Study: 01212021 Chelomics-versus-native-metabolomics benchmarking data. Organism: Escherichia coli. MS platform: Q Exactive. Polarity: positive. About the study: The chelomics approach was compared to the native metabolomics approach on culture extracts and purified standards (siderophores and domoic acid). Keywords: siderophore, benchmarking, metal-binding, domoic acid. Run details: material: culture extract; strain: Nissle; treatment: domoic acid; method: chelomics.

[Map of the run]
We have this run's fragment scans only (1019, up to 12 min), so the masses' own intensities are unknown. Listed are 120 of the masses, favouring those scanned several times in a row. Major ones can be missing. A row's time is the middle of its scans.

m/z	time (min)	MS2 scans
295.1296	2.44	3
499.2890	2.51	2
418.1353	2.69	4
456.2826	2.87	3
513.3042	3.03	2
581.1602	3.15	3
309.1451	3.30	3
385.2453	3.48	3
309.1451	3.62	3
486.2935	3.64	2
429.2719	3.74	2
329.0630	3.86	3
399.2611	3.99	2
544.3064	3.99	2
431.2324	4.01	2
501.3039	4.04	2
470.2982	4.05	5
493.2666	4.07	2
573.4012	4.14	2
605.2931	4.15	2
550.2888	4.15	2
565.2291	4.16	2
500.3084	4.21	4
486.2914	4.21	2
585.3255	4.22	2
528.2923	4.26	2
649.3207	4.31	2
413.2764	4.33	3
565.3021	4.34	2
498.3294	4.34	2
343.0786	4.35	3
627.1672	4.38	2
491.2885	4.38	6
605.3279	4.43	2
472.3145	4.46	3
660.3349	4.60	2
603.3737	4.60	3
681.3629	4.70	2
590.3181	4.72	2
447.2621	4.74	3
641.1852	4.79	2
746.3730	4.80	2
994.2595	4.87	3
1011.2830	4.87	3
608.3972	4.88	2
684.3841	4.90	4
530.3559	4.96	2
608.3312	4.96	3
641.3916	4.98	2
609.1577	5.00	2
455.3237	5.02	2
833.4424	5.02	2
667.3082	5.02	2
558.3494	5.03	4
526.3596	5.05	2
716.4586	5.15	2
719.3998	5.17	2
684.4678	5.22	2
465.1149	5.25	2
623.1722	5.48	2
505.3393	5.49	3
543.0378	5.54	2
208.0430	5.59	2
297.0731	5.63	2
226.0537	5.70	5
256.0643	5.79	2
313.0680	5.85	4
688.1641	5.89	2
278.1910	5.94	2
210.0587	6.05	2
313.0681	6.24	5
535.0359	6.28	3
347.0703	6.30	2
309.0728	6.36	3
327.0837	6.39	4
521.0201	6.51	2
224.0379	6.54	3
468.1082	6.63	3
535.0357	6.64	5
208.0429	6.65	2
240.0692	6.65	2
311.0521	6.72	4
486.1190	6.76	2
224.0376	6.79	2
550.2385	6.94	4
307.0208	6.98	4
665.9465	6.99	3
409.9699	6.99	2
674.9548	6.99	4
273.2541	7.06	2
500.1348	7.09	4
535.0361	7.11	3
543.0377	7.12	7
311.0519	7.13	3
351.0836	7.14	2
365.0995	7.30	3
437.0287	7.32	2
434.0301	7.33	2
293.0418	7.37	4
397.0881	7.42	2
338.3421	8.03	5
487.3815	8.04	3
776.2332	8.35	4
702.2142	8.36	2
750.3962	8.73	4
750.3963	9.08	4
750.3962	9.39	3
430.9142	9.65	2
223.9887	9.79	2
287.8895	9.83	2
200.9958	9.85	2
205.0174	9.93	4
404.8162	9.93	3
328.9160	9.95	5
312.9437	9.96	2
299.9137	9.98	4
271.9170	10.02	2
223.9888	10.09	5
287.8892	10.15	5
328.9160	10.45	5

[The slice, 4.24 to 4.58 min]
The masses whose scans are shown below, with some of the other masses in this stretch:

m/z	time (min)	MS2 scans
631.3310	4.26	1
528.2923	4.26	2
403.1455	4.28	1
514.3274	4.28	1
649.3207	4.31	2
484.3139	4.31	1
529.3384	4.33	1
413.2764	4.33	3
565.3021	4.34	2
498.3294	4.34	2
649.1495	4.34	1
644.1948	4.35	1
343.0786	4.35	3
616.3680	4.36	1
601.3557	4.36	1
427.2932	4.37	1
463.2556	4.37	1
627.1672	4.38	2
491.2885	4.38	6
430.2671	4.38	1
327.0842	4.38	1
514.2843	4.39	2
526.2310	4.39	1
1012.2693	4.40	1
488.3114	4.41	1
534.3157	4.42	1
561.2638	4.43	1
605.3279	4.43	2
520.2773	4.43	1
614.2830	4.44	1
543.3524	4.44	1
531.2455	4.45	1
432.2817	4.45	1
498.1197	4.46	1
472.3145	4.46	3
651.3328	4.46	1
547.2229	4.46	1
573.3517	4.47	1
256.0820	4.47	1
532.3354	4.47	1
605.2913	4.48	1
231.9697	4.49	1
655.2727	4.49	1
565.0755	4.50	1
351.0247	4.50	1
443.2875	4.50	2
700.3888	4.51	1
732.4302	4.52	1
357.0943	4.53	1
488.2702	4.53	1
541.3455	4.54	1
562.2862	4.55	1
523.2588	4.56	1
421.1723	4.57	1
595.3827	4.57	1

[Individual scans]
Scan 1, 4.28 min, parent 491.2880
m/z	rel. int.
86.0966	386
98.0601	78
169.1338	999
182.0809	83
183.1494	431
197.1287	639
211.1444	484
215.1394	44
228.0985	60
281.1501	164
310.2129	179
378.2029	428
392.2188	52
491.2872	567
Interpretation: Ion C25H39N4O6+, likely [M+H]+ of C25H38N4O6; structure open.
Possible structures for C25H38N4O6 [M+H]+ (probability): CC(C)CC(N)C(=O)N1CCCC1C(=O)NC(C(=O)NC(Cc1ccc(O)cc1)C(=O)O)C(C)C (in silico) (0.06) | CCC(C)C(N)C(=O)N1CCCC1C(=O)NC(C(=O)NC(Cc1ccc(O)cc1)C(=O)O)C(C)C (in silico) (0.06) | other (0.88)
Annotated peaks: 86.0966 = C5H12N+ | 98.0601 = C5H8NO+ | 169.1338 = C9H17N2O+ | 182.0809 = C9H12NO3+ | 183.1494 = C10H19N2O+ | 197.1287 = C10H17N2O2+ | 211.1444 = C11H19N2O2+ | 215.1394 = C10H19N2O3+ | 228.0985 = C9H14N3O4+ | 281.1501 = C14H21N2O4+ | 310.2129 = C16H28N3O3+ | 378.2029 = C19H28N3O5+ | 392.2188 = C20H30N3O5+ (C5H9NO lost) | 491.2872 = C25H39N4O6+ (precursor)

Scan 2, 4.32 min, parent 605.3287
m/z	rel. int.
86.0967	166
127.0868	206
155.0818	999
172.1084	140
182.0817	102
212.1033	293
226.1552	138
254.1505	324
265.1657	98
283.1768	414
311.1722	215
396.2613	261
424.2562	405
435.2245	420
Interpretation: Ion C29H45N6O8+, likely [M+H]+ of C29H44N6O8; structure open.
Annotated peaks: 86.0967 = C5H12N+ | 127.0868 = C6H11N2O+ | 155.0818 = C7H11N2O2+ | 172.1084 = C7H14N3O2+ | 182.0817 = C9H12NO3+ | 212.1033 = C9H14N3O3+ | 226.1552 = C11H20N3O2+ | 254.1505 = C12H20N3O3+ | 283.1768 = C13H23N4O3+ | 311.1722 = C14H23N4O4+ | 424.2562 = C20H34N5O5+ | 435.2245 = C21H31N4O6+

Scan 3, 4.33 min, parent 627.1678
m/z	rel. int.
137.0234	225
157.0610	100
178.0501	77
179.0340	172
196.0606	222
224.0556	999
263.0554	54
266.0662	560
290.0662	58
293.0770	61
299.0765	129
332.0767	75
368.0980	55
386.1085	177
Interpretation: Ion C26H31N2O16+, likely [M+H]+ of C26H30N2O16; structure open.
Possible structures for C26H30N2O16 [M+H]+ (probability): O=C(NC(COC(=O)C(CO)NC(=O)c1cccc(O)c1O)C(=O)O)c1cc(C2OC(CO)C(O)C(O)C2O)cc(O)c1O (0.20) | O=C(NC(COC(=O)C(CO)NC(=O)c1cc(C2OC(CO)C(O)C(O)C2O)cc(O)c1O)C(=O)O)c1cccc(O)c1O (0.12) | other (0.68)
Annotated peaks: 137.0234 = C7H5O3+ | 157.0610 = C6H9N2O3+ | 178.0501 = C9H8NO3+ | 179.0340 = C9H7O4+ | 196.0606 = C9H10NO4+ | 224.0556 = C10H10NO5+ | 263.0554 = C13H11O6+ | 266.0662 = C12H12NO6+ | 290.0662 = C14H12NO6+ | 293.0770 = C13H13N2O6+ | 299.0765 = C13H15O8+ | 332.0767 = C16H14NO7+ | 368.0980 = C16H18NO9+ | 386.1085 = C16H20NO10+

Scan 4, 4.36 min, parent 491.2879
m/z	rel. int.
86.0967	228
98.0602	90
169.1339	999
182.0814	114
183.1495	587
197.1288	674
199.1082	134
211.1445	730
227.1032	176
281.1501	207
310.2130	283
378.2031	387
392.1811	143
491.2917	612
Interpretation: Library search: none. Candidate ion formulas, none certain: C25H39N4O6+, score 0.34. Fragments with one fitting formula: 169.1339 C9H17N2O+, 98.0602 C5H8NO+, 86.0967 C5H12N+.

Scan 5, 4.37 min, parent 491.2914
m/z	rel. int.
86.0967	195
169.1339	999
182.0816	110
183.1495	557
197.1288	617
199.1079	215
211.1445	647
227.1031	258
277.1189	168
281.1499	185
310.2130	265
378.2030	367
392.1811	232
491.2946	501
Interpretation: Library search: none. Candidate ion formulas, none certain: C30H39N2O4+, score 0.49. Fragments with one fitting formula: 169.1339 C9H17N2O+, 86.0967 C5H12N+.

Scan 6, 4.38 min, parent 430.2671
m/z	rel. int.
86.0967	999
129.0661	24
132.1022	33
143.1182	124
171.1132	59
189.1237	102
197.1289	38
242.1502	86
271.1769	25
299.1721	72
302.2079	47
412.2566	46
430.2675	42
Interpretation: Ion C19H36N5O6+, likely [M+H]+ of C19H35N5O6; structure open.
Annotated peaks: 86.0967 = C5H12N+ | 143.1182 = C7H15N2O+ | 171.1132 = C8H15N2O2+ | 189.1237 = C8H17N2O3+ | 242.1502 = C11H20N3O3+ | 299.1721 = C13H23N4O4+ | 302.2079 = C14H28N3O4+ | 412.2566 = C19H34N5O5+ (H2O lost) | 430.2675 = C19H36N5O6+ (precursor)

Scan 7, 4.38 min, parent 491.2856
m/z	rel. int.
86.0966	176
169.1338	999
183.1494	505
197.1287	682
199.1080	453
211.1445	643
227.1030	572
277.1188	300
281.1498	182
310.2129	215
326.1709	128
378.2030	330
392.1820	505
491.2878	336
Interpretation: Ion C25H39N4O6+, likely [M+H]+ of C25H38N4O6; structure open.
Annotated peaks: 86.0966 = C5H12N+ | 169.1338 = C9H17N2O+ | 183.1494 = C10H19N2O+ | 197.1287 = C10H17N2O2+ | 199.1080 = C9H15N2O3+ | 211.1445 = C11H19N2O2+ | 227.1030 = C10H15N2O4+ | 277.1188 = C14H17N2O4+ | 281.1498 = C14H21N2O4+ | 310.2129 = C16H28N3O3+ | 326.1709 = C15H24N3O5+ | 378.2030 = C19H28N3O5+ | 392.1820 = C19H26N3O6+ (C6H13N lost) | 491.2878 = C25H39N4O6+ (precursor)

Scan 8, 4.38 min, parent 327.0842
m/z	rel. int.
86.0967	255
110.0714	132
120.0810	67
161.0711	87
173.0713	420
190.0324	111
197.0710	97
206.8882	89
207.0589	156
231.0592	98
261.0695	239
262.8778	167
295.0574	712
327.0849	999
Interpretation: Ion C14H19N2O3S2+, likely [M+H]+ of C14H18N2O3S2; structure open.
Annotated peaks: 86.0967 = C5H12N+ | 120.0810 = C8H10N+ | 161.0711 = C9H9N2O+ | 173.0713 = C10H9N2O+ | 190.0324 = C10H8NOS+ | 197.0710 = C12H9N2O+ | 207.0589 = C10H11N2OS+ | 231.0592 = C12H11N2OS+ | 261.0695 = C13H13N2O2S+ | 295.0574 = C13H15N2O2S2+ (CH4O lost) | 327.0849 = C14H19N2O3S2+ (precursor)

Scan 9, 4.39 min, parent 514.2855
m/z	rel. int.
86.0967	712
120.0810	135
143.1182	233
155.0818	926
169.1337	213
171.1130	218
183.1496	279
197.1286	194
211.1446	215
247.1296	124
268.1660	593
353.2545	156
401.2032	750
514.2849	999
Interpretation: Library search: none. Formula: undetermined. Fragments with one fitting formula: 171.1130 C8H15N2O2+, 169.1337 C9H17N2O+, 155.0818 C7H11N2O2+, 143.1182 C7H15N2O+, 120.0810 C8H10N+, 86.0967 C5H12N+.

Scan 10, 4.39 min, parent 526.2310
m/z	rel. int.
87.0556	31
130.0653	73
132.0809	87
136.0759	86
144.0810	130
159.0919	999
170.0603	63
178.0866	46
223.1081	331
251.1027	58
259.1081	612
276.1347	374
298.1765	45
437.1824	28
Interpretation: Ion C26H32N5O7+, likely [M+H]+ of C26H31N5O7; structure open.
Possible structures for C26H31N5O7 [M+H]+ (probability): CC(NC(=O)C(Cc1c[nH]c2ccccc12)NC(=O)C(Cc1ccc(O)cc1)NC(=O)C(N)CO)C(=O)O (in silico) (0.21) | other (0.79)
Annotated peaks: 130.0653 = C9H8N+ | 132.0809 = C9H10N+ | 136.0759 = C8H10NO+ | 144.0810 = C10H10N+ | 159.0919 = C10H11N2+ | 170.0603 = C11H8NO+ | 178.0866 = C10H12NO2+ | 223.1081 = C11H15N2O3+ | 251.1027 = C12H15N2O4+ | 259.1081 = C14H15N2O3+ | 276.1347 = C14H18N3O3+ | 298.1765 = C14H24N3O4+

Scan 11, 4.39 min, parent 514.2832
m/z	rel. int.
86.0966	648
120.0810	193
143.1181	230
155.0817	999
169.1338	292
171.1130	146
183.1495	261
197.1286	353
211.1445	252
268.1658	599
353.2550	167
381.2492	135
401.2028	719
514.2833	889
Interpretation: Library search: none. Formula: undetermined. Fragments with one fitting formula: 171.1130 C8H15N2O2+, 169.1338 C9H17N2O+, 155.0817 C7H11N2O2+, 143.1181 C7H15N2O+, 120.0810 C8H10N+, 86.0966 C5H12N+.

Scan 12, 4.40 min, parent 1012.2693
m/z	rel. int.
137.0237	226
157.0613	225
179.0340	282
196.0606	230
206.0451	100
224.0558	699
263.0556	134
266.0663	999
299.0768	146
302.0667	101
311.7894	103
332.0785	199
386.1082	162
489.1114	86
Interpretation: [M+H]+ of C42H49N3O26; a weak lead is O=C(NC(COC(=O)C(COC(=O)C(CO)NC(=O)c1cc(C2OC(CO)C(O)C(O)C2O)cc(O)c1O)NC(=O)c1cc(C2OC(CO)C(O)C(O)C2O)cc(O)c1O)C(=O)O)c1cccc(O)c1O or something close to it.
Annotated peaks: 137.0237 = C7H5O3+ | 157.0613 = C6H9N2O3+ | 179.0340 = C9H7O4+ | 196.0606 = C9H10NO4+ | 206.0451 = C10H8NO4+ | 224.0558 = C10H10NO5+ | 263.0556 = C13H11O6+ | 266.0663 = C12H12NO6+ | 299.0768 = C13H15O8+ | 302.0667 = C15H12NO6+ | 332.0785 = C19H12N2O4+• | 386.1082 = C16H20NO10+

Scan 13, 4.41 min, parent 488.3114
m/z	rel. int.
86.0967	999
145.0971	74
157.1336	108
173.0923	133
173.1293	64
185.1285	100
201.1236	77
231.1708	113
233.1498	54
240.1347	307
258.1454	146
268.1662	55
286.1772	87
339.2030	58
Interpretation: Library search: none. Candidate ion formulas, none certain: C27H42N3O5+, score 0.20. Fragments with one fitting formula: 173.0923 C7H13N2O3+, 157.1336 C8H17N2O+, 145.0971 C6H13N2O2+, 86.0967 C5H12N+.

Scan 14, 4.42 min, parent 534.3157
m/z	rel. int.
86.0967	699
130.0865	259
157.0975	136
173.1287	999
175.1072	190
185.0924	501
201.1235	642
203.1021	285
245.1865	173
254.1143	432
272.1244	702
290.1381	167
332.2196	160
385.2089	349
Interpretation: Ion C23H44N5O9+, likely [M+H]+ of C23H43N5O9; structure open.
Annotated peaks: 86.0967 = C5H12N+ | 130.0865 = C6H12NO2+ | 157.0975 = C7H13N2O2+ | 173.1287 = C8H17N2O2+ | 175.1072 = C7H15N2O3+ | 185.0924 = C8H13N2O3+ | 201.1235 = C9H17N2O3+ | 203.1021 = C8H15N2O4+ | 245.1865 = C12H25N2O3+ | 254.1143 = C11H16N3O4+ | 272.1244 = C11H18N3O5+ | 385.2089 = C17H29N4O6+

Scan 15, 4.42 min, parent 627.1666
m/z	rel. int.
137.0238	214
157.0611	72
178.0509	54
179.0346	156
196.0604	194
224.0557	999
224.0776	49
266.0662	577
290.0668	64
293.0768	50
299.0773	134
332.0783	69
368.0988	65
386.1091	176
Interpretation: Ion C26H31N2O16+, likely [M+H]+ of C26H30N2O16; structure open. Likely class: Peptidomimetics.
Possible structures for C26H30N2O16 [M+H]+ (probability): O=C(NC(COC(=O)C(CO)NC(=O)c1cccc(O)c1O)C(=O)O)c1cc(C2OC(CO)C(O)C(O)C2O)cc(O)c1O (0.20) | O=C(NC(COC(=O)C(CO)NC(=O)c1cc(C2OC(CO)C(O)C(O)C2O)cc(O)c1O)C(=O)O)c1cccc(O)c1O (0.12) | other (0.68)
Annotated peaks: 137.0238 = C7H5O3+ | 157.0611 = C6H9N2O3+ | 178.0509 = C9H8NO3+ | 179.0346 = C9H7O4+ | 196.0604 = C9H10NO4+ | 224.0557 = C10H10NO5+ | 224.0776 = C7H14NO7+ | 266.0662 = C12H12NO6+ | 290.0668 = C14H12NO6+ | 293.0768 = C13H13N2O6+ | 299.0773 = C13H15O8+ | 332.0783 = C16H14NO7+ | 368.0988 = C16H18NO9+ | 386.1091 = C16H20NO10+

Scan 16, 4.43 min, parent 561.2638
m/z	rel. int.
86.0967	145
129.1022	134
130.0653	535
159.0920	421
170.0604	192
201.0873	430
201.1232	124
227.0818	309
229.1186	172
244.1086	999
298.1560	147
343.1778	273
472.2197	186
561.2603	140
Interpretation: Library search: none. Formula: undetermined. Fragments with one fitting formula: 159.0920 C10H11N2+, 130.0653 C9H8N+, 129.1022 C6H13N2O+, 86.0967 C5H12N+.

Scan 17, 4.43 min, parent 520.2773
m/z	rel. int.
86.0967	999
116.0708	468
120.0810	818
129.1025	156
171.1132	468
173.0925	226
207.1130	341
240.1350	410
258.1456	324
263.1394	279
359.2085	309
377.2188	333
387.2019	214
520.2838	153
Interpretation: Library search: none. Candidate ion formulas, none certain: C25H38N5O7+, score 0.37. Fragments with one fitting formula: 173.0925 C7H13N2O3+, 171.1132 C8H15N2O2+, 129.1025 C6H13N2O+, 120.0810 C8H10N+, 116.0708 C5H10NO2+, 86.0967 C5H12N+.

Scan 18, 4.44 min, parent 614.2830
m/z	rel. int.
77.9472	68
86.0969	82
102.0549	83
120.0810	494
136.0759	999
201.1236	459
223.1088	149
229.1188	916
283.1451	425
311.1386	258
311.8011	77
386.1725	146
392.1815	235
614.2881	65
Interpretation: Ion formula C30H40N5O9+; adduct and structure open.
Possible structures for C30H39N5O9 [M+H]+ (probability): CC(C)C(NC(=O)C(N)CCC(=O)O)C(=O)NC(Cc1ccc(O)cc1)C(=O)NCC(=O)NC(Cc1ccccc1)C(=O)O (in silico) (0.09) | CC(C)CC(NC(=O)CN)C(=O)NC(Cc1ccccc1)C(=O)NC(Cc1ccc(O)cc1)C(=O)NC(CC(=O)O)C(=O)O (0.07) | CC(C)CC(NC(=O)C(N)CC(=O)O)C(=O)NC(Cc1ccccc1)C(=O)NC(Cc1ccc(O)cc1)C(=O)NCC(=O)O (in silico) (0.04) | CC(C)CC(NC(=O)C(Cc1ccccc1)NC(=O)C(Cc1ccc(O)cc1)NC(=O)C(N)CC(=O)O)C(=O)NCC(=O)O (0.04) | other (0.76)
Annotated peaks: 86.0969 = C5H12N+ | 102.0549 = C4H8NO2+ | 120.0810 = C8H10N+ | 136.0759 = C8H10NO+ | 201.1236 = C9H17N2O3+ | 223.1088 = C11H15N2O3+ | 229.1188 = C10H17N2O4+ | 283.1451 = C17H19N2O2+ | 311.1386 = C18H19N2O3+ | 386.1725 = C20H24N3O5+ | 392.1815 = C19H26N3O6+ | 614.2881 = C30H40N5O9+ (precursor)

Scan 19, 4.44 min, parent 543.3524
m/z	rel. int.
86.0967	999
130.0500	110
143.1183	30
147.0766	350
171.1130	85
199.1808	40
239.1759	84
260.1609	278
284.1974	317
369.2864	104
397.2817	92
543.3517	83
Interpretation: Ion C25H47N6O7+, likely [M+H]+ of C25H46N6O7; structure open.
Annotated peaks: 86.0967 = C5H12N+ | 130.0500 = C5H8NO3+ | 147.0766 = C5H11N2O3+ | 171.1130 = C8H15N2O2+ | 199.1808 = C11H23N2O+ | 239.1759 = C13H23N2O2+ | 260.1609 = C11H22N3O4+ | 284.1974 = C14H26N3O3+ | 369.2864 = C19H37N4O3+ | 397.2817 = C20H37N4O4+ | 543.3517 = C25H47N6O7+ (precursor)

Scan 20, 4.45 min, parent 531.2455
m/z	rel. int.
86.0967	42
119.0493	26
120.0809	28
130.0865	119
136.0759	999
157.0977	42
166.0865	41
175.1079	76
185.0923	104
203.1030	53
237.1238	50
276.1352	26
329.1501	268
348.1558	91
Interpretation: Ion C26H35N4O8+, likely [M+H]+ of C26H34N4O8; structure open.
Possible structures for C26H34N4O8 [M+H]+ (probability): CC(O)C(N)C(=O)NC(C(=O)NC(Cc1ccc(O)cc1)C(=O)NC(Cc1ccccc1)C(=O)O)C(C)O (in silico) (0.19) | other (0.81)
Annotated peaks: 86.0967 = C5H12N+ | 130.0865 = C6H12NO2+ | 136.0759 = C8H10NO+ | 157.0977 = C7H13N2O2+ | 166.0865 = C9H12NO2+ | 175.1079 = C7H15N2O3+ | 185.0923 = C8H13N2O3+ | 203.1030 = C8H15N2O4+ | 237.1238 = C12H17N2O3+ | 329.1501 = C18H21N2O4+ | 348.1558 = C17H22N3O5+

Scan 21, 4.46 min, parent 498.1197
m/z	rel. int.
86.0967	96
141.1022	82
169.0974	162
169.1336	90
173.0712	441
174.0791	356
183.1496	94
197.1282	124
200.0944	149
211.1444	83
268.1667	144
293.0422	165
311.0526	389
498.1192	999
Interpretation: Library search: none. Candidate ion formulas, none certain: C20H24N3O10S+, score 0.08. Fragments with one fitting formula: 169.1336 C9H17N2O+, 169.0974 C8H13N2O2+, 141.1022 C7H13N2O+, 86.0967 C5H12N+.

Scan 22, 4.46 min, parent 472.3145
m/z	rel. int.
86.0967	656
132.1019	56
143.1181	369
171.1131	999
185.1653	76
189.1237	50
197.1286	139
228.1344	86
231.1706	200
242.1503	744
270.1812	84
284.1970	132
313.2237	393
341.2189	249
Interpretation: Ion C22H42N5O6+, likely [M+H]+ of C22H41N5O6; structure open.
Annotated peaks: 86.0967 = C5H12N+ | 132.1019 = C6H14NO2+ | 143.1181 = C7H15N2O+ | 171.1131 = C8H15N2O2+ | 185.1653 = C10H21N2O+ | 189.1237 = C8H17N2O3+ | 197.1286 = C10H17N2O2+ | 228.1344 = C10H18N3O3+ | 231.1706 = C11H23N2O3+ | 242.1503 = C11H20N3O3+ | 270.1812 = C13H24N3O3+ | 284.1970 = C14H26N3O3+ | 313.2237 = C15H29N4O3+ | 341.2189 = C16H29N4O4+

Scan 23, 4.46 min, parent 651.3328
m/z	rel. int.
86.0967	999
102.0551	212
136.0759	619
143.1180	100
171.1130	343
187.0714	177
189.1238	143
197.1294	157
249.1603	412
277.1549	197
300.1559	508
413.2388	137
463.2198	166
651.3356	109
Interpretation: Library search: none. Candidate ion formulas, none certain: C29H51N2O14+, score 0.15. Fragments with one fitting formula: 171.1130 C8H15N2O2+, 143.1180 C7H15N2O+, 136.0759 C8H10NO+, 102.0551 C4H8NO2+, 86.0967 C5H12N+.

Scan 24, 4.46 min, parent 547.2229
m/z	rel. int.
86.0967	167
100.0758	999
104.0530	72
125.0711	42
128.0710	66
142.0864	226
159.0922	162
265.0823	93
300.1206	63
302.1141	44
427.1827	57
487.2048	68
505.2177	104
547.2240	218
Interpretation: Ion formula C22H35N4O12+; adduct and structure open.
Annotated peaks: 86.0967 = C5H12N+ | 100.0758 = C5H10NO+ | 125.0711 = C6H9N2O+ | 128.0710 = C6H10NO2+ | 142.0864 = C7H12NO2+ | 159.0922 = C10H11N2+ | 265.0823 = C12H13N2O5+ | 487.2048 = C20H31N4O10+ (C2H4O2 lost) | 547.2240 = C22H35N4O12+ (precursor)

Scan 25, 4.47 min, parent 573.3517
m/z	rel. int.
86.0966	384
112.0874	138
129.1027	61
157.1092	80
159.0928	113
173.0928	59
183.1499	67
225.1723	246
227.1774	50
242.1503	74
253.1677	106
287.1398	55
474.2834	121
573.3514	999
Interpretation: Ion C28H45N8O5+, likely [M+H]+ of C28H44N8O5; structure open. Likely class: Polypeptides.
Annotated peaks: 86.0966 = C5H12N+ | 112.0874 = C5H10N3+ | 129.1027 = C6H13N2O+ | 157.1092 = C6H13N4O+ | 159.0928 = C10H11N2+ | 173.0928 = C7H13N2O3+ | 183.1499 = C10H19N2O+ | 242.1503 = C11H20N3O3+ | 253.1677 = C14H23NO3+• | 287.1398 = C16H19N2O3+ | 474.2834 = C23H36N7O4+ (C5H9NO lost) | 573.3514 = C28H45N8O5+ (precursor)

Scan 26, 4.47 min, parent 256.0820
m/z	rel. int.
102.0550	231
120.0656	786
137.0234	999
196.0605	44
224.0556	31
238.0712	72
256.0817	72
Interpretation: [M+H]+ of C11H13NO6; a weak lead is methyl 2-[(2,3-dihydroxybenzoyl)amino]-3-hydroxypropanoate, COC(=O)C(CO)NC(=O)c1cccc(O)c1O or something close to it.
Possible structures for C11H13NO6 [M+H]+ (probability): methyl 2-[(2,3-dihydroxybenzoyl)amino]-3-hydroxypropanoate, COC(=O)C(CO)NC(=O)c1cccc(O)c1O (0.30) | methyl 3-[(2,3-dihydroxybenzoyl)amino]-2-hydroxypropanoate, COC(=O)C(O)CNC(=O)c1cccc(O)c1O (0.05) | methyl 2-[(2,6-dihydroxybenzoyl)amino]-3-hydroxypropanoate, COC(=O)C(CO)NC(=O)c1c(O)cccc1O (0.04) | other (0.61)
Annotated peaks: 102.0550 = C4H8NO2+ | 120.0656 = C4H10NO3+ | 137.0234 = C7H5O3+ | 196.0605 = C9H10NO4+ (C2H4O2 lost) | 238.0712 = C11H12NO5+ (H2O lost) | 256.0817 = C11H14NO6+ (precursor)

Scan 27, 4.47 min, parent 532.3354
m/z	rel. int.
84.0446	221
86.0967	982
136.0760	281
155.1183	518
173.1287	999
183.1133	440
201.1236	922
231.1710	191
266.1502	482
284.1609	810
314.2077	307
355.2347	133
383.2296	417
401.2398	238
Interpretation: Ion C24H46N5O8+, likely [M+H]+ of C24H45N5O8; structure open.
Annotated peaks: 84.0446 = C4H6NO+ | 86.0967 = C5H12N+ | 136.0760 = C8H10NO+ | 155.1183 = C8H15N2O+ | 173.1287 = C8H17N2O2+ | 183.1133 = C9H15N2O2+ | 201.1236 = C9H17N2O3+ | 231.1710 = C11H23N2O3+ | 266.1502 = C13H20N3O3+ | 284.1609 = C13H22N3O4+ | 314.2077 = C15H28N3O4+ | 355.2347 = C17H31N4O4+ | 383.2296 = C18H31N4O5+ | 401.2398 = C18H33N4O6+

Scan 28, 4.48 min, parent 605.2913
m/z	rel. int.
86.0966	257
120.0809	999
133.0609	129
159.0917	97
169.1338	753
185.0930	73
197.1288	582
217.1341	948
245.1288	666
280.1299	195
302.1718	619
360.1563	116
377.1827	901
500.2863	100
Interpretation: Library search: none. Formula: undetermined. Fragments with one fitting formula: 169.1338 C9H17N2O+, 159.0917 C10H11N2+, 120.0809 C8H10N+, 86.0966 C5H12N+.

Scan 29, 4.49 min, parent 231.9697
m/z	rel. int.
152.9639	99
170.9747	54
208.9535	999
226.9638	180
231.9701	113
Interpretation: Likely inorganic or metal-containing ion.

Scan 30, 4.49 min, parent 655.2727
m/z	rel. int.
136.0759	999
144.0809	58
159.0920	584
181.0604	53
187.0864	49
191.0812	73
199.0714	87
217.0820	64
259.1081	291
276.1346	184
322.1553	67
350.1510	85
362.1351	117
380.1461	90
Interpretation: Ion C31H39N6O10+, likely [M+H]+ of C31H38N6O10; structure open. Likely class: Polypeptides.
Possible structures for C31H38N6O10 [M+H]+ (probability): CC(NC(=O)C(Cc1c[nH]c2ccccc12)NC(=O)C(Cc1ccc(O)cc1)NC(=O)C(CO)NC(=O)C(N)CCC(=O)O)C(=O)O (in silico) (0.21) | other (0.79)
Annotated peaks: 136.0759 = C8H10NO+ | 144.0809 = C10H10N+ | 159.0920 = C10H11N2+ | 181.0604 = C8H9N2O3+ | 187.0864 = C11H11N2O+ | 191.0812 = C10H11N2O2+ | 199.0714 = C8H11N2O4+ | 217.0820 = C8H13N2O5+ | 259.1081 = C14H15N2O3+ | 276.1346 = C14H18N3O3+ | 322.1553 = C19H20N3O2+ | 362.1351 = C17H20N3O6+ | 380.1461 = C17H22N3O7+

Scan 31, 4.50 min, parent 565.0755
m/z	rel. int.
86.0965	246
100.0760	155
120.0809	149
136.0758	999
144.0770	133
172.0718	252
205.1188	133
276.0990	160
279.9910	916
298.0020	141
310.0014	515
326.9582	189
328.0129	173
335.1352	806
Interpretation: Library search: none. Formula: undetermined. Fragments with one fitting formula: 172.0718 C6H10N3O3+, 144.0770 C5H10N3O2+, 136.0758 C8H10NO+, 120.0809 C8H10N+, 100.0760 C5H10NO+, 86.0965 C5H12N+.

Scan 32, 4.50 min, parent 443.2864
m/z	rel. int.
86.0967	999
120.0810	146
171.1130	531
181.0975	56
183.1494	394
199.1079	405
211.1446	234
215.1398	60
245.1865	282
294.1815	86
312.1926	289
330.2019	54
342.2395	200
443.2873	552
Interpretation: Ion C21H39N4O6+, likely [M+H]+ of C21H38N4O6; structure open.
Annotated peaks: 86.0967 = C5H12N+ | 120.0810 = C8H10N+ | 171.1130 = C8H15N2O2+ | 181.0975 = C9H13N2O2+ | 183.1494 = C10H19N2O+ | 199.1079 = C9H15N2O3+ | 211.1446 = C11H19N2O2+ | 215.1398 = C10H19N2O3+ | 245.1865 = C12H25N2O3+ | 294.1815 = C15H24N3O3+ | 312.1926 = C15H26N3O4+ | 330.2019 = C15H28N3O5+ | 342.2395 = C17H32N3O4+ | 443.2873 = C21H39N4O6+ (precursor)

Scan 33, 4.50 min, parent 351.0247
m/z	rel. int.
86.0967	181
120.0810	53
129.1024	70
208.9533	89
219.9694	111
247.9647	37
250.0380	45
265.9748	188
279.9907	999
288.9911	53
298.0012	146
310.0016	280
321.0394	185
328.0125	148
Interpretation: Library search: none. Formula: undetermined. Fragments with one fitting formula: 129.1024 C6H13N2O+, 120.0810 C8H10N+, 86.0967 C5H12N+.

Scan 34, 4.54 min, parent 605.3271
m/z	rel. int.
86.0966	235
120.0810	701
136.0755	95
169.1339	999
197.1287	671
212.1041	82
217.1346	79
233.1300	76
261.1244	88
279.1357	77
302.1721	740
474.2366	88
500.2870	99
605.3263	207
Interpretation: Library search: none. Formula: undetermined. Fragments with one fitting formula: 169.1339 C9H17N2O+, 120.0810 C8H10N+, 86.0966 C5H12N+.

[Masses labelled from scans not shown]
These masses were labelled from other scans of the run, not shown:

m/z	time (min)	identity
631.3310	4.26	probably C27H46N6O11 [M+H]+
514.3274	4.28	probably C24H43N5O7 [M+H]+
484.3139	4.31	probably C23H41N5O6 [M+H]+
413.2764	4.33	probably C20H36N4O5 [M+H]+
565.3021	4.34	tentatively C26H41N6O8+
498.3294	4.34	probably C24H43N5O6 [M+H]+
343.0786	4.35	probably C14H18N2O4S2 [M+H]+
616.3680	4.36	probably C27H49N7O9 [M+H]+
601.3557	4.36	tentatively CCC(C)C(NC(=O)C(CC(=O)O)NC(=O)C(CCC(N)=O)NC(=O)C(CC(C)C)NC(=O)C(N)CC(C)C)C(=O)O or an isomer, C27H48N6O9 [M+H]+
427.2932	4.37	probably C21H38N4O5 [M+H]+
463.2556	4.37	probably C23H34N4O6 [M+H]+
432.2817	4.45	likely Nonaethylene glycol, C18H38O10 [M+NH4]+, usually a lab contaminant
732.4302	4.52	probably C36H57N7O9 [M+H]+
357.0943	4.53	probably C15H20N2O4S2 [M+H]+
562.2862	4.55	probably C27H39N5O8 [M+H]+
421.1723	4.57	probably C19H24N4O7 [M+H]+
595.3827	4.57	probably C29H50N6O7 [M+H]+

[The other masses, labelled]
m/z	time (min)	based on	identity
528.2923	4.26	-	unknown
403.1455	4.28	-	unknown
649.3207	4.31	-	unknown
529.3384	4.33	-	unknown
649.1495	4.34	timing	probably [M+Na]+ of the molecule that gives 627.1672 (C26H30N2O16)
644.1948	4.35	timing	probably [M+NH4]+ of the molecule that gives 627.1672 (C26H30N2O16)
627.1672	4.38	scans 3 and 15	probably C26H30N2O16 [M+H]+
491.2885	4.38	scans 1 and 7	probably C25H38N4O6 [M+H]+
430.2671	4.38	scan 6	probably C19H35N5O6 [M+H]+
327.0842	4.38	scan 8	probably C14H18N2O3S2 [M+H]+
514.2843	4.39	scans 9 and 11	unknown
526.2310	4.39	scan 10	probably C26H31N5O7 [M+H]+
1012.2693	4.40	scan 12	tentatively O=C(NC(COC(=O)C(COC(=O)C(CO)NC(=O)c1cc(C2OC(CO)C(O)C(O)C2O)cc(O)c1O)NC(=O)c1cc(C2OC(CO)C(O)C(O)C2O)cc(O)c1O)C(=O)O)c1cccc(O)c1O or an isomer, C42H49N3O26 [M+H]+
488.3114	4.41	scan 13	unknown
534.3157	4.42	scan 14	probably C23H43N5O9 [M+H]+
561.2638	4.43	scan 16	unknown
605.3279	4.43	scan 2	probably C29H44N6O8 [M+H]+
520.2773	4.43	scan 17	unknown
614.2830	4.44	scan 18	C30H40N5O9+
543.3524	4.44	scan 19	probably C25H46N6O7 [M+H]+
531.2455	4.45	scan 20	probably C26H34N4O8 [M+H]+
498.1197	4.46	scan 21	unknown
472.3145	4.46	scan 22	probably C22H41N5O6 [M+H]+
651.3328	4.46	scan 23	unknown
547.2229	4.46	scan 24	C22H35N4O12+
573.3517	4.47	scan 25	probably C28H44N8O5 [M+H]+
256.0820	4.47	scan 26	tentatively methyl 2-[(2,3-dihydroxybenzoyl)amino]-3-hydroxypropanoate or an isomer, C11H13NO6 [M+H]+
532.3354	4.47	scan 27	probably C24H45N5O8 [M+H]+
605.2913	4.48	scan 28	unknown
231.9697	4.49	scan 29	probably an inorganic or metal-containing ion
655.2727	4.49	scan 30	probably C31H38N6O10 [M+H]+
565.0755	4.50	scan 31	unknown
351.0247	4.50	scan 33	unknown
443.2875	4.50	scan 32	probably C21H38N4O6 [M+H]+
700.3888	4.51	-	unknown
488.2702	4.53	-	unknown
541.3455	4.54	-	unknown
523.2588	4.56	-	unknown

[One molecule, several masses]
- At 4.38 min, 3 masses probably come from one molecule, C26H30N2O16: 627.1672 [M+H]+, 649.1495 [M+Na]+ and 644.1948 [M+NH4]+.